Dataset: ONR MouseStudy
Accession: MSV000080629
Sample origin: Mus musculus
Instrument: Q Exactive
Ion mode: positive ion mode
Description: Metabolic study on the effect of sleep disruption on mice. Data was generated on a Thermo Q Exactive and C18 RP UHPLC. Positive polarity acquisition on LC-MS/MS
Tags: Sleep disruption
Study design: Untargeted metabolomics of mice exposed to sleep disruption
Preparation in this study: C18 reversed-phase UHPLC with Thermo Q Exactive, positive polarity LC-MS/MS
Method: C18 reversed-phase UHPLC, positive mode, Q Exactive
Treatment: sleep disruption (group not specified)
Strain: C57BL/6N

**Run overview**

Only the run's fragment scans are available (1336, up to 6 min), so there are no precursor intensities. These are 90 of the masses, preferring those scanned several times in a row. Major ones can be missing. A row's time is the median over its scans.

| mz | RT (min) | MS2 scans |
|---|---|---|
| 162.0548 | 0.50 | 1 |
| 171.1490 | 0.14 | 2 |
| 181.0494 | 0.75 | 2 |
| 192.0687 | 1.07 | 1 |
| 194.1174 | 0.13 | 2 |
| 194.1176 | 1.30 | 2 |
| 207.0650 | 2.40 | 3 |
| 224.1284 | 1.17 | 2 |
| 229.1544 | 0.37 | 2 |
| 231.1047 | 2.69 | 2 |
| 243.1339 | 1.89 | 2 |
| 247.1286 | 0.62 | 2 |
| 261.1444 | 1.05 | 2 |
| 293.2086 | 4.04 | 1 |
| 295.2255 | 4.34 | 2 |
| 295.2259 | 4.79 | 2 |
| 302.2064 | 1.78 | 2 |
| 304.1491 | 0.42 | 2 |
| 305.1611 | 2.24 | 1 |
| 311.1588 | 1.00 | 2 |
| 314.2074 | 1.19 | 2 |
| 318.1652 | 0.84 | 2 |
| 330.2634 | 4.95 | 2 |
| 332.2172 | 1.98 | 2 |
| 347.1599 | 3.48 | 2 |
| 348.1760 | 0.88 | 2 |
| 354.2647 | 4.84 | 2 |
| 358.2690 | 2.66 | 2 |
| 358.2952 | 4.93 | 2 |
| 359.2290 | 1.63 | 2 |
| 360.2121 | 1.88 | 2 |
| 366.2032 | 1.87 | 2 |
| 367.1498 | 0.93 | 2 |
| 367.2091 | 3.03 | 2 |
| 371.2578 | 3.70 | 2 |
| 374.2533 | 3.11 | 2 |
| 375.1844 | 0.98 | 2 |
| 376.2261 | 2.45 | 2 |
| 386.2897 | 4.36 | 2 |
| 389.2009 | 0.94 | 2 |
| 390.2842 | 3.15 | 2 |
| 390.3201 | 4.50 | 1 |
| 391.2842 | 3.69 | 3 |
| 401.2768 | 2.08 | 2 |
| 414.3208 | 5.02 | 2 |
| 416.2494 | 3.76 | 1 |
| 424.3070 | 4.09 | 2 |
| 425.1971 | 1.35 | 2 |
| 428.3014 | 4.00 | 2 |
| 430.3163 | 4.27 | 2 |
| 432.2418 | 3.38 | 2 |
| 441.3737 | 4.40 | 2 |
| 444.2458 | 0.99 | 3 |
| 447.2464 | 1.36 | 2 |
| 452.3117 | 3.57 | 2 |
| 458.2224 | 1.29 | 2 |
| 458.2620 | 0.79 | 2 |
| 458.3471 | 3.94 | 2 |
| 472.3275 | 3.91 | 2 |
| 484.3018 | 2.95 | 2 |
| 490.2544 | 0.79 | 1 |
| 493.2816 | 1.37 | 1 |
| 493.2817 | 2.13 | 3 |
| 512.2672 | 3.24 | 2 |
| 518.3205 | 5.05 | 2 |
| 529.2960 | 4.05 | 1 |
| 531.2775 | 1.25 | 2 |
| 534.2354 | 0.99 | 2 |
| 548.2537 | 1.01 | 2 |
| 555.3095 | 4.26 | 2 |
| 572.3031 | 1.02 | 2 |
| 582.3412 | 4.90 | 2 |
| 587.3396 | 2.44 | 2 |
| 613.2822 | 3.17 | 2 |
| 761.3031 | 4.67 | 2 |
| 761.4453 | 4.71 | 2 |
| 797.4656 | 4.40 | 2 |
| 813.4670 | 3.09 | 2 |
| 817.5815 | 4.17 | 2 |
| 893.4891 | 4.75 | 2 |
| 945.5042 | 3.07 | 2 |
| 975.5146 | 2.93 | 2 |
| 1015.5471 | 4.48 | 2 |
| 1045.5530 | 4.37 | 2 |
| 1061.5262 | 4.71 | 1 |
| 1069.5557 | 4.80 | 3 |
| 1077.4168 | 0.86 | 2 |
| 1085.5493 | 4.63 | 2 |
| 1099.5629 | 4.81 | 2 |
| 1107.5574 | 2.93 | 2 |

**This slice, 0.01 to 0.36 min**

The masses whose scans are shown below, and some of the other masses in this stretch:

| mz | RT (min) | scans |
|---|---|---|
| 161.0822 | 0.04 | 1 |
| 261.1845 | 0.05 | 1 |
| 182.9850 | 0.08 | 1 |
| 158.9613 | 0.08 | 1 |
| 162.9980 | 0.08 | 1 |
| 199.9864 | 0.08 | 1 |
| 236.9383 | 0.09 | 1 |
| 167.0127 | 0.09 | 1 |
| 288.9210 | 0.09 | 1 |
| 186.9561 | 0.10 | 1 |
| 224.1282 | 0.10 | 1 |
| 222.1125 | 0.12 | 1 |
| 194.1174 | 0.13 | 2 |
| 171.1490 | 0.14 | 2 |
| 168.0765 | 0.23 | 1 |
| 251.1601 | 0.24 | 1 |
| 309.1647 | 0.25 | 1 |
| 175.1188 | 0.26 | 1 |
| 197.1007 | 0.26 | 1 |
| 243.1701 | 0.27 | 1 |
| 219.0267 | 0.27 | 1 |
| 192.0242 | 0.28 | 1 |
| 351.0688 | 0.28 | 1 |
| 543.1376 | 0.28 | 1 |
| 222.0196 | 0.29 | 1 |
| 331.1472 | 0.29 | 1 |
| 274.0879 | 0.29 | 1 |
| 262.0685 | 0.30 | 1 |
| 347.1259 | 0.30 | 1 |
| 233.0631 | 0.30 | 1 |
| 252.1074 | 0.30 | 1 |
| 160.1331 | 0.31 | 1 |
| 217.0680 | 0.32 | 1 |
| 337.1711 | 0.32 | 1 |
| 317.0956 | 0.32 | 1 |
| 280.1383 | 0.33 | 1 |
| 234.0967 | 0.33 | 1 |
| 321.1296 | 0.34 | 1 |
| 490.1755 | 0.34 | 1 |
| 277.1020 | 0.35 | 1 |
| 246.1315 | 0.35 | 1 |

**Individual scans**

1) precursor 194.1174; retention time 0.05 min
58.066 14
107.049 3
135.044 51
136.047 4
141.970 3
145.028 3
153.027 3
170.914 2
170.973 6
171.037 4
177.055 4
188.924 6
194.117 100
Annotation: Ion formula C11H16NO2+; adduct and structure open. This scan alone may not settle the call.
Annotated peaks: m/z 194.117 precursor | m/z 135.044 C8H7O2+ (loss of C3H9N) | m/z 107.049 C7H7O+ (loss of C4H9NO) | m/z 58.066 C3H8N+ (loss of C8H8O2)

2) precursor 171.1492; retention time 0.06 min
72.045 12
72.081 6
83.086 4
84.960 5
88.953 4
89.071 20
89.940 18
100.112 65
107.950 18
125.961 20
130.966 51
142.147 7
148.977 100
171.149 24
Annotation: Likely formula C9H18N2O ([M+H]+, ion C9H19N2O+). Some main peaks are unassigned, so the spectrum may be mixed.

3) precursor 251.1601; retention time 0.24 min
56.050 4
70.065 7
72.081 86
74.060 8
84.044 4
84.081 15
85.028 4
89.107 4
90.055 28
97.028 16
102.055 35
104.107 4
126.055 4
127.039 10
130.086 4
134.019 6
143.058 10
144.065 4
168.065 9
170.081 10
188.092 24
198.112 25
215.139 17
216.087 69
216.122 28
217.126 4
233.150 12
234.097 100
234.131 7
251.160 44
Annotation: Likely formula C10H22N2O5 ([M+H]+, ion C10H23N2O5+).
Annotated peaks: m/z 251.160 precursor | m/z 233.150 C10H21N2O4+ (loss of H2O) | m/z 216.122 C10H18NO4+ (loss of H2O + NH3) | m/z 215.139 C10H19N2O3+ (loss of 2 H2O) | m/z 198.112 C10H16NO3+ (loss of 2 H2O + NH3) | m/z 188.092 C8H14NO4+ | m/z 170.081 C8H12NO3+ | m/z 130.086 C6H12NO2+ (loss of C4H11NO3) | m/z 127.039 C6H7O3+ | m/z 126.055 C6H8NO2+ | m/z 104.107 C5H14NO+ (loss of C5H9NO4) | m/z 102.055 C4H8NO2+ (loss of C6H15NO3) | m/z 97.028 C5H5O2+ | m/z 90.055 C3H8NO2+ (loss of C7H15NO3) | m/z 89.107 C4H13N2+ (loss of C6H10O5) | m/z 85.028 C4H5O2+ | m/z 84.081 C5H10N+ (loss of C5H13NO5) | m/z 84.044 C4H6NO+ | m/z 74.060 C3H8NO+ (loss of C7H15NO4) | m/z 72.081 C4H10N+ (loss of C6H13NO5) | m/z 70.065 C4H8N+ (loss of C6H15NO5) | m/z 56.050 C3H6N+ (loss of C7H17NO5)

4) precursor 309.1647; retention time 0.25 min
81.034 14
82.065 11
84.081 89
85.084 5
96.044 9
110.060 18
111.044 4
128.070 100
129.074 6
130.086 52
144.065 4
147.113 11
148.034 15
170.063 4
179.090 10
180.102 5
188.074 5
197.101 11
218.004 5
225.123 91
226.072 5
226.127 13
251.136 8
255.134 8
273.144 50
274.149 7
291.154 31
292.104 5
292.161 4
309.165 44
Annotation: C12H24N2O7, seen as [M+H]+. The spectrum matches fructosyl-lysine, NC(CCCCNCC(=O)C(O)C(O)C(O)CO)C(=O)O (MSI level 2).
Annotated peaks: m/z 309.165 precursor | m/z 291.154 C12H23N2O6+ (loss of H2O) | m/z 273.144 C12H21N2O5+ (loss of 2 H2O) | m/z 255.134 C12H19N2O4+ (loss of 3 H2O) | m/z 225.123 C11H17N2O3+ | m/z 180.102 C10H14NO2+ | m/z 147.113 C6H15N2O2+ (*NCCCCC(N)C(=O)O) | m/z 144.065 C6H10NO3+ (loss of C6H15NO4) | m/z 130.086 C6H12NO2+ (*CCCCC(N)C(=O)O) | m/z 128.070 C6H10NO2+ (loss of C6H15NO5) | m/z 111.044 C6H7O2+ | m/z 110.060 C6H8NO+ | m/z 96.044 C5H6NO+ | m/z 84.081 C5H10N+ | m/z 82.065 C5H8N+ | m/z 81.034 C5H5O+

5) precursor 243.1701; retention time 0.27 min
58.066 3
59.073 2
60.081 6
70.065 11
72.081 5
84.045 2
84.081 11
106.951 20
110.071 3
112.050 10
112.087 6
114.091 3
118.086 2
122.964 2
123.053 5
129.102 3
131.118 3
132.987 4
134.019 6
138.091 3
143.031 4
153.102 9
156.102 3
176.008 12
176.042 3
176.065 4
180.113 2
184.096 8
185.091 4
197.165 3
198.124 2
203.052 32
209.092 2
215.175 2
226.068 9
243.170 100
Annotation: Best ion formula, uncertain: C12H23N2O3+. This spectrum alone may not be enough to confirm it.

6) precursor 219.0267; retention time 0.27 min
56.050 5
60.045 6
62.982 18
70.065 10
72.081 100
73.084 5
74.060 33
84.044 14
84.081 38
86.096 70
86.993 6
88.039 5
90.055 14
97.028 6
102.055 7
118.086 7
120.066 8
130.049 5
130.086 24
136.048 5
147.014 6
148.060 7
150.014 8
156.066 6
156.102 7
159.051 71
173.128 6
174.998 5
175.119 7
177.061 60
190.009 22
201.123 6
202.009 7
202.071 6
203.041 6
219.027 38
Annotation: Small ions: 130.049 C5H8NO3+, 102.055 C4H8NO2+, 97.028 C5H5O2+, 90.055 C3H8NO2+, 84.044 C4H6NO+, 74.060 C3H8NO+, 70.065 C4H8N+, 60.045 C2H6NO+, 56.050 C3H6N+.

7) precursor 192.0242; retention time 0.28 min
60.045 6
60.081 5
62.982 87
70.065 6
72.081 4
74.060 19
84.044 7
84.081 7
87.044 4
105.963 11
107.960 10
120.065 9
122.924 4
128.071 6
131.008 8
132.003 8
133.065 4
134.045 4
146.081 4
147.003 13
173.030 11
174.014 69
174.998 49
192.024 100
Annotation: Mass differences fit NH3 to 174.998, H2O to 174.014, CH3NO to 147.003, C5H7NO3 to 62.982.

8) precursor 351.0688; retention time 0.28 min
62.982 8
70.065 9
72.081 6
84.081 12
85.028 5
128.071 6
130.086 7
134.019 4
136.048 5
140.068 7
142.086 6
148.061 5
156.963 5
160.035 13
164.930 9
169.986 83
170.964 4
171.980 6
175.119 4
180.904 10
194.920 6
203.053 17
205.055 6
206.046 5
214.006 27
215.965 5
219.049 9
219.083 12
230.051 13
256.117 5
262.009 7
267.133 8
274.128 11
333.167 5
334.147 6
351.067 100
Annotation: Small ions: 142.086 C7H12NO2+, 130.086 C6H12NO2+, 128.071 C6H10NO2+, 85.028 C4H5O2+, 84.081 C5H10N+, 72.081 C4H10N+, 70.065 C4H8N+.

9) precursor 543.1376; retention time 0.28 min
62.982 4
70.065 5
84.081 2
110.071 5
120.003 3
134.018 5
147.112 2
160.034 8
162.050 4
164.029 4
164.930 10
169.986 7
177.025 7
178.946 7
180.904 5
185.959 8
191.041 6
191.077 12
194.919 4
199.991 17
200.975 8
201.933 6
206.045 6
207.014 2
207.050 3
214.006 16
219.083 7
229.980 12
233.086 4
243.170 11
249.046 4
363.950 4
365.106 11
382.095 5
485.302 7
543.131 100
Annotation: Small ions: 147.112 C6H15N2O2+, 110.071 C5H8N3+, 84.081 C5H10N+, 70.065 C4H8N+.

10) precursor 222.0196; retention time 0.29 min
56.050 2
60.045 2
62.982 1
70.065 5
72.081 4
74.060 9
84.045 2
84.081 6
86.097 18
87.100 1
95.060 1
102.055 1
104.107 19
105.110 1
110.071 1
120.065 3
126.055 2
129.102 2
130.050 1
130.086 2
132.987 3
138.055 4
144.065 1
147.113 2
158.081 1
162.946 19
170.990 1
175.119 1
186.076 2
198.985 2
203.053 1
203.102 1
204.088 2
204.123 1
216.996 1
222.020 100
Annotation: Best ion formula, uncertain: C5H13KNO4S+. This spectrum alone may not be enough to confirm it.
Annotated peaks: m/z 222.020 precursor | m/z 162.946 C2H4KO4S+ (loss of C3H9N) | m/z 130.050 C5H8NO3+ | m/z 120.065 C4H10NO3+ (loss of CH3KOS) | m/z 102.055 C4H8NO2+ | m/z 86.097 C5H12N+ (loss of HKO4S) | m/z 84.081 C5H10N+ | m/z 84.045 C4H6NO+ | m/z 74.060 C3H8NO+ (loss of C2H5KO3S) | m/z 72.081 C4H10N+ (loss of CH3KO4S) | m/z 70.065 C4H8N+ | m/z 60.045 C2H6NO+ (loss of C3H7KO3S) | m/z 56.050 C3H6N+
Ranked candidates for C5H13NO4S [M+K]+: choline sulfate, C[N+](C)(C)CCOS(=O)(=O)[O-] 46% | something else 54%

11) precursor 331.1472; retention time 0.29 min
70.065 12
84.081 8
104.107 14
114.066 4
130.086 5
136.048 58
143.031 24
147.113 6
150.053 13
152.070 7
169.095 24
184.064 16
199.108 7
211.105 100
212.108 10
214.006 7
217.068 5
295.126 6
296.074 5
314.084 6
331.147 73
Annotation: Elutes with scan 4, and together they fit one molecule, C12H24N2O7, as [M+H]+ there and [M+Na]+ here. The ion is then C12H24N2NaO7+.
Annotated peaks: m/z 331.147 precursor | m/z 217.068 C7H14NaO6+ (loss of C5H10N2O) | m/z 211.105 C8H16N2NaO3+ (loss of C4H8O4) | m/z 199.108 C9H15N2O3+ | m/z 169.095 C6H14N2NaO2+ (loss of C6H10O5) | m/z 152.070 C8H10NO2+ | m/z 150.053 C6H9NNaO2+ (loss of C6H15NO5) | m/z 147.113 C6H15N2O2+ (loss of C6H9NaO5) | m/z 143.031 C4H8NaO4+ (loss of C8H16N2O3) | m/z 130.086 C6H12NO2+ | m/z 104.107 C5H14NO+ | m/z 84.081 C5H10N+ | m/z 70.065 C4H8N+
Ranked candidates for C12H24N2O7 [M+Na]+: fructosyl-lysine, NC(CCCCNCC(=O)C(O)C(O)C(O)CO)C(=O)O 15% | something else 85%

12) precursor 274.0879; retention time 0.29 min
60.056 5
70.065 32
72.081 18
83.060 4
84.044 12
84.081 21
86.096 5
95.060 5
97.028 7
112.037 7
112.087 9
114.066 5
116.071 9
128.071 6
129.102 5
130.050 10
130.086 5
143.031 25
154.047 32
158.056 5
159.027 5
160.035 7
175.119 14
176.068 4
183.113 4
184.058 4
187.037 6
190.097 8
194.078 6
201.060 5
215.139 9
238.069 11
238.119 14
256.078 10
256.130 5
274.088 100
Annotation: Best ion formula, uncertain: C9H17NNaO7+. Another ion of the same compound would help confirm this.
Annotated peaks: m/z 274.088 precursor | m/z 256.078 C9H15NNaO6+ (loss of H2O) | m/z 194.078 C8H13NNaO3+ (loss of CH4O4) | m/z 184.058 C6H11NNaO4+ (loss of C3H6O3) | m/z 154.047 C5H9NNaO3+ (loss of C4H8O4) | m/z 143.031 C4H8NaO4+ (loss of C5H9NO3) | m/z 130.086 C6H12NO2+ (loss of C3H5NaO5) | m/z 130.050 C5H8NO3+ (loss of C4H9NaO4) | m/z 128.071 C6H10NO2+ (loss of C3H7NaO5) | m/z 116.071 C5H10NO2+ (loss of C4H7NaO5) | m/z 112.037 C3H7NNaO2+ (loss of C6H10O5) | m/z 97.028 C5H5O2+ | m/z 86.096 C5H12N+ (loss of C4H5NaO7) | m/z 84.081 C5H10N+ (loss of C4H7NaO7) | m/z 84.044 C4H6NO+ (loss of C5H11NaO6) | m/z 72.081 C4H10N+ | m/z 70.065 C4H8N+

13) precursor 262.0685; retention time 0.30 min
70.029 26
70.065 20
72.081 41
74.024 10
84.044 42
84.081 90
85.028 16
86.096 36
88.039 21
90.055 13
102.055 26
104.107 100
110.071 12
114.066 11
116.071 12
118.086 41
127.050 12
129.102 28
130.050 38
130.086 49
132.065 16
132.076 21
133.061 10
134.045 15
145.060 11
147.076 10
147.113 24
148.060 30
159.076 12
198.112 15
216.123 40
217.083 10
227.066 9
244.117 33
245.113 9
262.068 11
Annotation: Best ion formula, uncertain: C8H17KNO6+. Another ion of the same compound would help confirm this.
Annotated peaks: m/z 262.068 precursor | m/z 148.060 C5H10NO4+ (loss of C3H7KO2) | m/z 134.045 C4H8NO4+ (loss of C4H9KO2) | m/z 132.065 C5H10NO3+ (loss of C3H7KO3) | m/z 130.086 C6H12NO2+ (loss of C2H5KO4) | m/z 130.050 C5H8NO3+ | m/z 118.086 C5H12NO2+ (loss of C3H5KO4) | m/z 116.071 C5H10NO2+ (loss of C3H7KO4) | m/z 104.107 C5H14NO+ (loss of C3H3KO5) | m/z 102.055 C4H8NO2+ (loss of C4H9KO4) | m/z 90.055 C3H8NO2+ (loss of C5H9KO4) | m/z 88.039 C3H6NO2+ (loss of C5H11KO4) | m/z 86.096 C5H12N+ (loss of C3H5KO6) | m/z 85.028 C4H5O2+ | m/z 84.081 C5H10N+ (loss of C3H7KO6) | m/z 84.044 C4H6NO+ | m/z 74.024 C2H4NO2+ (loss of C6H13KO4) | m/z 72.081 C4H10N+ (loss of C4H7KO6) | m/z 70.065 C4H8N+ (loss of C4H9KO6) | m/z 70.029 C3H4NO+

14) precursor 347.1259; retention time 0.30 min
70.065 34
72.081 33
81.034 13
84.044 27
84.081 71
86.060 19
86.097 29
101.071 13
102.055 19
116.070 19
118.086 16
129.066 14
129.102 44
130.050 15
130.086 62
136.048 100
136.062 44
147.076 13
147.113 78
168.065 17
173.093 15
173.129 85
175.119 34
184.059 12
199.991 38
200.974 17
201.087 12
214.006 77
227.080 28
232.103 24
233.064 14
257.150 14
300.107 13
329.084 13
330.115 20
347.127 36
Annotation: Small ions: 173.129 C8H17N2O2+, 147.113 C6H15N2O2+, 147.076 C5H11N2O3+, 130.086 C6H12NO2+, 130.050 C5H8NO3+, 129.102 C6H13N2O+, 129.066 C5H9N2O2+, 118.086 C5H12NO2+, 116.070 C5H10NO2+, 102.055 C4H8NO2+, 101.071 C4H9N2O+, 86.097 C5H12N+, 86.060 C4H8NO+, 84.081 C5H10N+, 84.044 C4H6NO+, 81.034 C5H5O+, 72.081 C4H10N+, 70.065 C4H8N+.

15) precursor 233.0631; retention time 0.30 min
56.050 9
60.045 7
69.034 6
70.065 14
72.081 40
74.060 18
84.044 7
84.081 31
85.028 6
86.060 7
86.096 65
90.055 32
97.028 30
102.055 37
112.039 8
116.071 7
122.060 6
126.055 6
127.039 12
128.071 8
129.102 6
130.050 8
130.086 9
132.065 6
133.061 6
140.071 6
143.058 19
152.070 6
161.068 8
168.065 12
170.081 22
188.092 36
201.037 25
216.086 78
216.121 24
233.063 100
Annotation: Mass differences fit CH4O to 201.037. Small ions: 168.065 C8H10NO3+, 140.071 C7H10NO2+, 130.050 C5H8NO3+, 128.071 C6H10NO2+, 126.055 C6H8NO2+, 112.039 C5H6NO2+, 102.055 C4H8NO2+, 97.028 C5H5O2+, 90.055 C3H8NO2+, 86.060 C4H8NO+, 84.044 C4H6NO+, 74.060 C3H8NO+, 70.065 C4H8N+, 69.034 C4H5O+, 60.045 C2H6NO+, 56.050 C3H6N+.

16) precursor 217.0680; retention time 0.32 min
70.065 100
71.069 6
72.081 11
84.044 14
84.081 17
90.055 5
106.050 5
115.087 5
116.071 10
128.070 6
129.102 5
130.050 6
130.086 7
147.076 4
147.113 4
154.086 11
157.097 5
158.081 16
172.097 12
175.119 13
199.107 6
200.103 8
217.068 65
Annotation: Small ions: 84.044 C4H6NO+, 70.065 C4H8N+.

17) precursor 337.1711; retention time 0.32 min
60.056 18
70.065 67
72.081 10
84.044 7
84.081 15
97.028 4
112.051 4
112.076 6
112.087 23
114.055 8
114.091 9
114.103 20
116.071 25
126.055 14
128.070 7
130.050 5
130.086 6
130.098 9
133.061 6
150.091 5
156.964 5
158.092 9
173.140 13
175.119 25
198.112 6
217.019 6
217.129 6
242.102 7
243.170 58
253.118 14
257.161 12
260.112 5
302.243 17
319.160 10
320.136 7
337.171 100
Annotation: Likely formula C12H24N4O7 ([M+H]+, ion C12H25N4O7+).
Annotated peaks: m/z 337.171 precursor | m/z 319.160 C12H23N4O6+ (loss of H2O) | m/z 260.112 C11H18NO6+ (loss of CH7N3O) | m/z 257.161 C11H21N4O3+ (loss of CH4O4) | m/z 242.102 C11H16NO5+ | m/z 217.129 C8H17N4O3+ (loss of C4H8O4) | m/z 198.112 C10H16NO3+ (loss of C2H9N3O4) | m/z 175.119 C6H15N4O2+ (loss of C6H10O5) | m/z 173.140 C7H17N4O+ (loss of C5H8O6) | m/z 158.092 C6H12N3O2+ (loss of C6H13NO5) | m/z 150.091 C9H12NO+ | m/z 133.061 C4H9N2O3+ | m/z 130.098 C5H12N3O+ | m/z 130.086 C6H12NO2+ | m/z 130.050 C5H8NO3+ | m/z 128.070 C6H10NO2+ | m/z 126.055 C6H8NO2+ | m/z 116.071 C5H10NO2+ | m/z 114.103 C5H12N3+ | m/z 114.091 C6H12NO+ | m/z 114.055 C5H8NO2+ | m/z 112.087 C5H10N3+ | m/z 112.076 C6H10NO+ | m/z 112.051 C4H6N3O+ | m/z 97.028 C5H5O2+ | m/z 84.081 C5H10N+ | m/z 84.044 C4H6NO+ | m/z 72.081 C4H10N+ | m/z 70.065 C4H8N+

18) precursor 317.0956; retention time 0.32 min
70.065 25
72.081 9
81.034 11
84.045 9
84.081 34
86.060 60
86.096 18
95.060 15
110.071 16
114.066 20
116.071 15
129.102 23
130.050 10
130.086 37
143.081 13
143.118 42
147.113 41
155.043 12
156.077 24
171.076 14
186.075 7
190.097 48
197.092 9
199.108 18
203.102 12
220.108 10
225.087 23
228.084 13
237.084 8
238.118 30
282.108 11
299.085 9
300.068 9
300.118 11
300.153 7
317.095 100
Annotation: Likely formula C10H18N2O8 ([M+Na]+, ion C10H18N2NaO8+). This scan alone may not settle the call.
Annotated peaks: m/z 317.095 precursor | m/z 300.068 C10H15NNaO8+ (loss of NH3) | m/z 299.085 C10H16N2NaO7+ (loss of H2O) | m/z 237.084 C9H14N2NaO4+ (loss of CH4O4) | m/z 228.084 C8H15NNaO5+ (loss of C2H3NO3) | m/z 225.087 C10H13N2O4+ | m/z 203.102 C8H15N2O4+ (loss of C2H3NaO4) | m/z 199.108 C9H15N2O3+ (loss of CH3NaO5) | m/z 197.092 C9H13N2O3+ | m/z 171.076 C7H11N2O3+ (loss of C3H7NaO5) | m/z 155.043 C4H8N2NaO3+ (loss of C6H10O5) | m/z 147.113 C6H15N2O2+ (loss of C4H3NaO6) | m/z 143.118 C7H15N2O+ (loss of C3H3NaO7) | m/z 143.081 C6H11N2O2+ (loss of C4H7NaO6) | m/z 130.086 C6H12NO2+ (loss of C4H6NNaO6) | m/z 130.050 C5H8NO3+ (loss of C5H10NNaO5) | m/z 129.102 C6H13N2O+ (loss of C4H5NaO7) | m/z 116.071 C5H10NO2+ | m/z 95.060 C5H7N2+ | m/z 86.096 C5H12N+ | m/z 86.060 C4H8NO+ | m/z 84.081 C5H10N+ | m/z 84.045 C4H6NO+ | m/z 81.034 C5H5O+ | m/z 72.081 C4H10N+ | m/z 70.065 C4H8N+
Ranked candidates for C10H18N2O8 [M+Na]+: NC(=O)CC(NC(C=O)C(O)C(O)C(O)CO)C(=O)O (in silico) 7% | NC(=O)CC(NC1OC(CO)C(O)C(O)C1O)C(=O)O 5% | NC(=O)CC(N=CC(O)C(O)C(O)C(O)CO)C(=O)O 4% | NC(=O)CC(NC1(CO)OC(CO)C(O)C1O)C(=O)O 3% | NC(CC(=O)NC1OC(CO)C(O)C(O)C1O)C(=O)O 3% | something else 78%

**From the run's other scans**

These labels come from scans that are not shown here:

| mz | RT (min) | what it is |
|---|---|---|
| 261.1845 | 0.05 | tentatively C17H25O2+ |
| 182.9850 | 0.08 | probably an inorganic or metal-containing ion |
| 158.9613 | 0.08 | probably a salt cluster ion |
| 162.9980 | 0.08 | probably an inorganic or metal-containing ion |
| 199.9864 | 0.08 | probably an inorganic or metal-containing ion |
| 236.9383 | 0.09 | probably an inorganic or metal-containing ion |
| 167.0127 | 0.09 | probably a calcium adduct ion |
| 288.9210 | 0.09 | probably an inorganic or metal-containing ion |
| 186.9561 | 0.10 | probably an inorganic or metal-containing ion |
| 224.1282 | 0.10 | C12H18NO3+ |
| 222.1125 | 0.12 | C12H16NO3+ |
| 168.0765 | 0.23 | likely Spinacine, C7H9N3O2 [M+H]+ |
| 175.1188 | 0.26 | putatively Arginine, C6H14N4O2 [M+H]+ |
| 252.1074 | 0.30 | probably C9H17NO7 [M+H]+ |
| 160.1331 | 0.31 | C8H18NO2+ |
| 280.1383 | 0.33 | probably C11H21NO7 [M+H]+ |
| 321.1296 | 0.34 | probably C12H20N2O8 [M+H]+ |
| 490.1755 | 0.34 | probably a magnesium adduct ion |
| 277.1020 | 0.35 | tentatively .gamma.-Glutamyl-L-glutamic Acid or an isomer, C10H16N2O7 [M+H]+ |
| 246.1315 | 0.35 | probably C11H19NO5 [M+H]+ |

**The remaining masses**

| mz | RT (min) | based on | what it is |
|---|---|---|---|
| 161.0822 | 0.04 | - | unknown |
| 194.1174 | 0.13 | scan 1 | probably C11H16NO2+ |
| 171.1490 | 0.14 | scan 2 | probably C9H18N2O [M+H]+ (the spectrum may be mixed) |
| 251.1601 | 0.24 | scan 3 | probably C10H22N2O5 [M+H]+ |
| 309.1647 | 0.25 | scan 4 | putatively fructosyl-lysine, C12H24N2O7 [M+H]+ |
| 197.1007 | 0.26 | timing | probably [M+Na]+ of the molecule that gives 175.1188 (putatively Arginine) |
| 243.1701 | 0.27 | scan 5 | tentatively C12H23N2O3+ |
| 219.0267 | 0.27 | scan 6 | unknown |
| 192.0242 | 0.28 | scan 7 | unknown |
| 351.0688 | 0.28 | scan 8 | unknown |
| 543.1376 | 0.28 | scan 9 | unknown |
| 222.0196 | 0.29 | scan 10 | tentatively C5H13KNO4S+ |
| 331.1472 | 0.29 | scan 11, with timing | probably [M+Na]+ of the molecule that gives 309.1647 (putatively fructosyl-lysine) |
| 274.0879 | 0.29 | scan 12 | tentatively C9H17NNaO7+ |
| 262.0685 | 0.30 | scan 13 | tentatively C8H17KNO6+ |
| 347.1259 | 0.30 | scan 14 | unknown |
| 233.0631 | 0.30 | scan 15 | unknown |
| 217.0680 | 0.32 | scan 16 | unknown |
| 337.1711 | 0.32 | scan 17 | probably C12H24N4O7 [M+H]+ |
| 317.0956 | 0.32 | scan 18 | probably C10H18N2O8 [M+Na]+ |
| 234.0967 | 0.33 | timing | probably [M+H-H2O]+ of the molecule that gives 252.1074 (C9H17NO7) |

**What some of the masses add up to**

- At 0.25 min, 2 masses probably come from one molecule, putatively fructosyl-lysine (C12H24N2O7): 309.1647 [M+H]+ and 331.1472 [M+Na]+.
- At 0.26 min, 2 masses probably come from one molecule, putatively Arginine (C6H14N4O2): 175.1188 [M+H]+ and 197.1007 [M+Na]+.
- At 0.30 min, 2 masses probably come from one molecule, C9H17NO7: 252.1074 [M+H]+ and 234.0967 [M+H-H2O]+.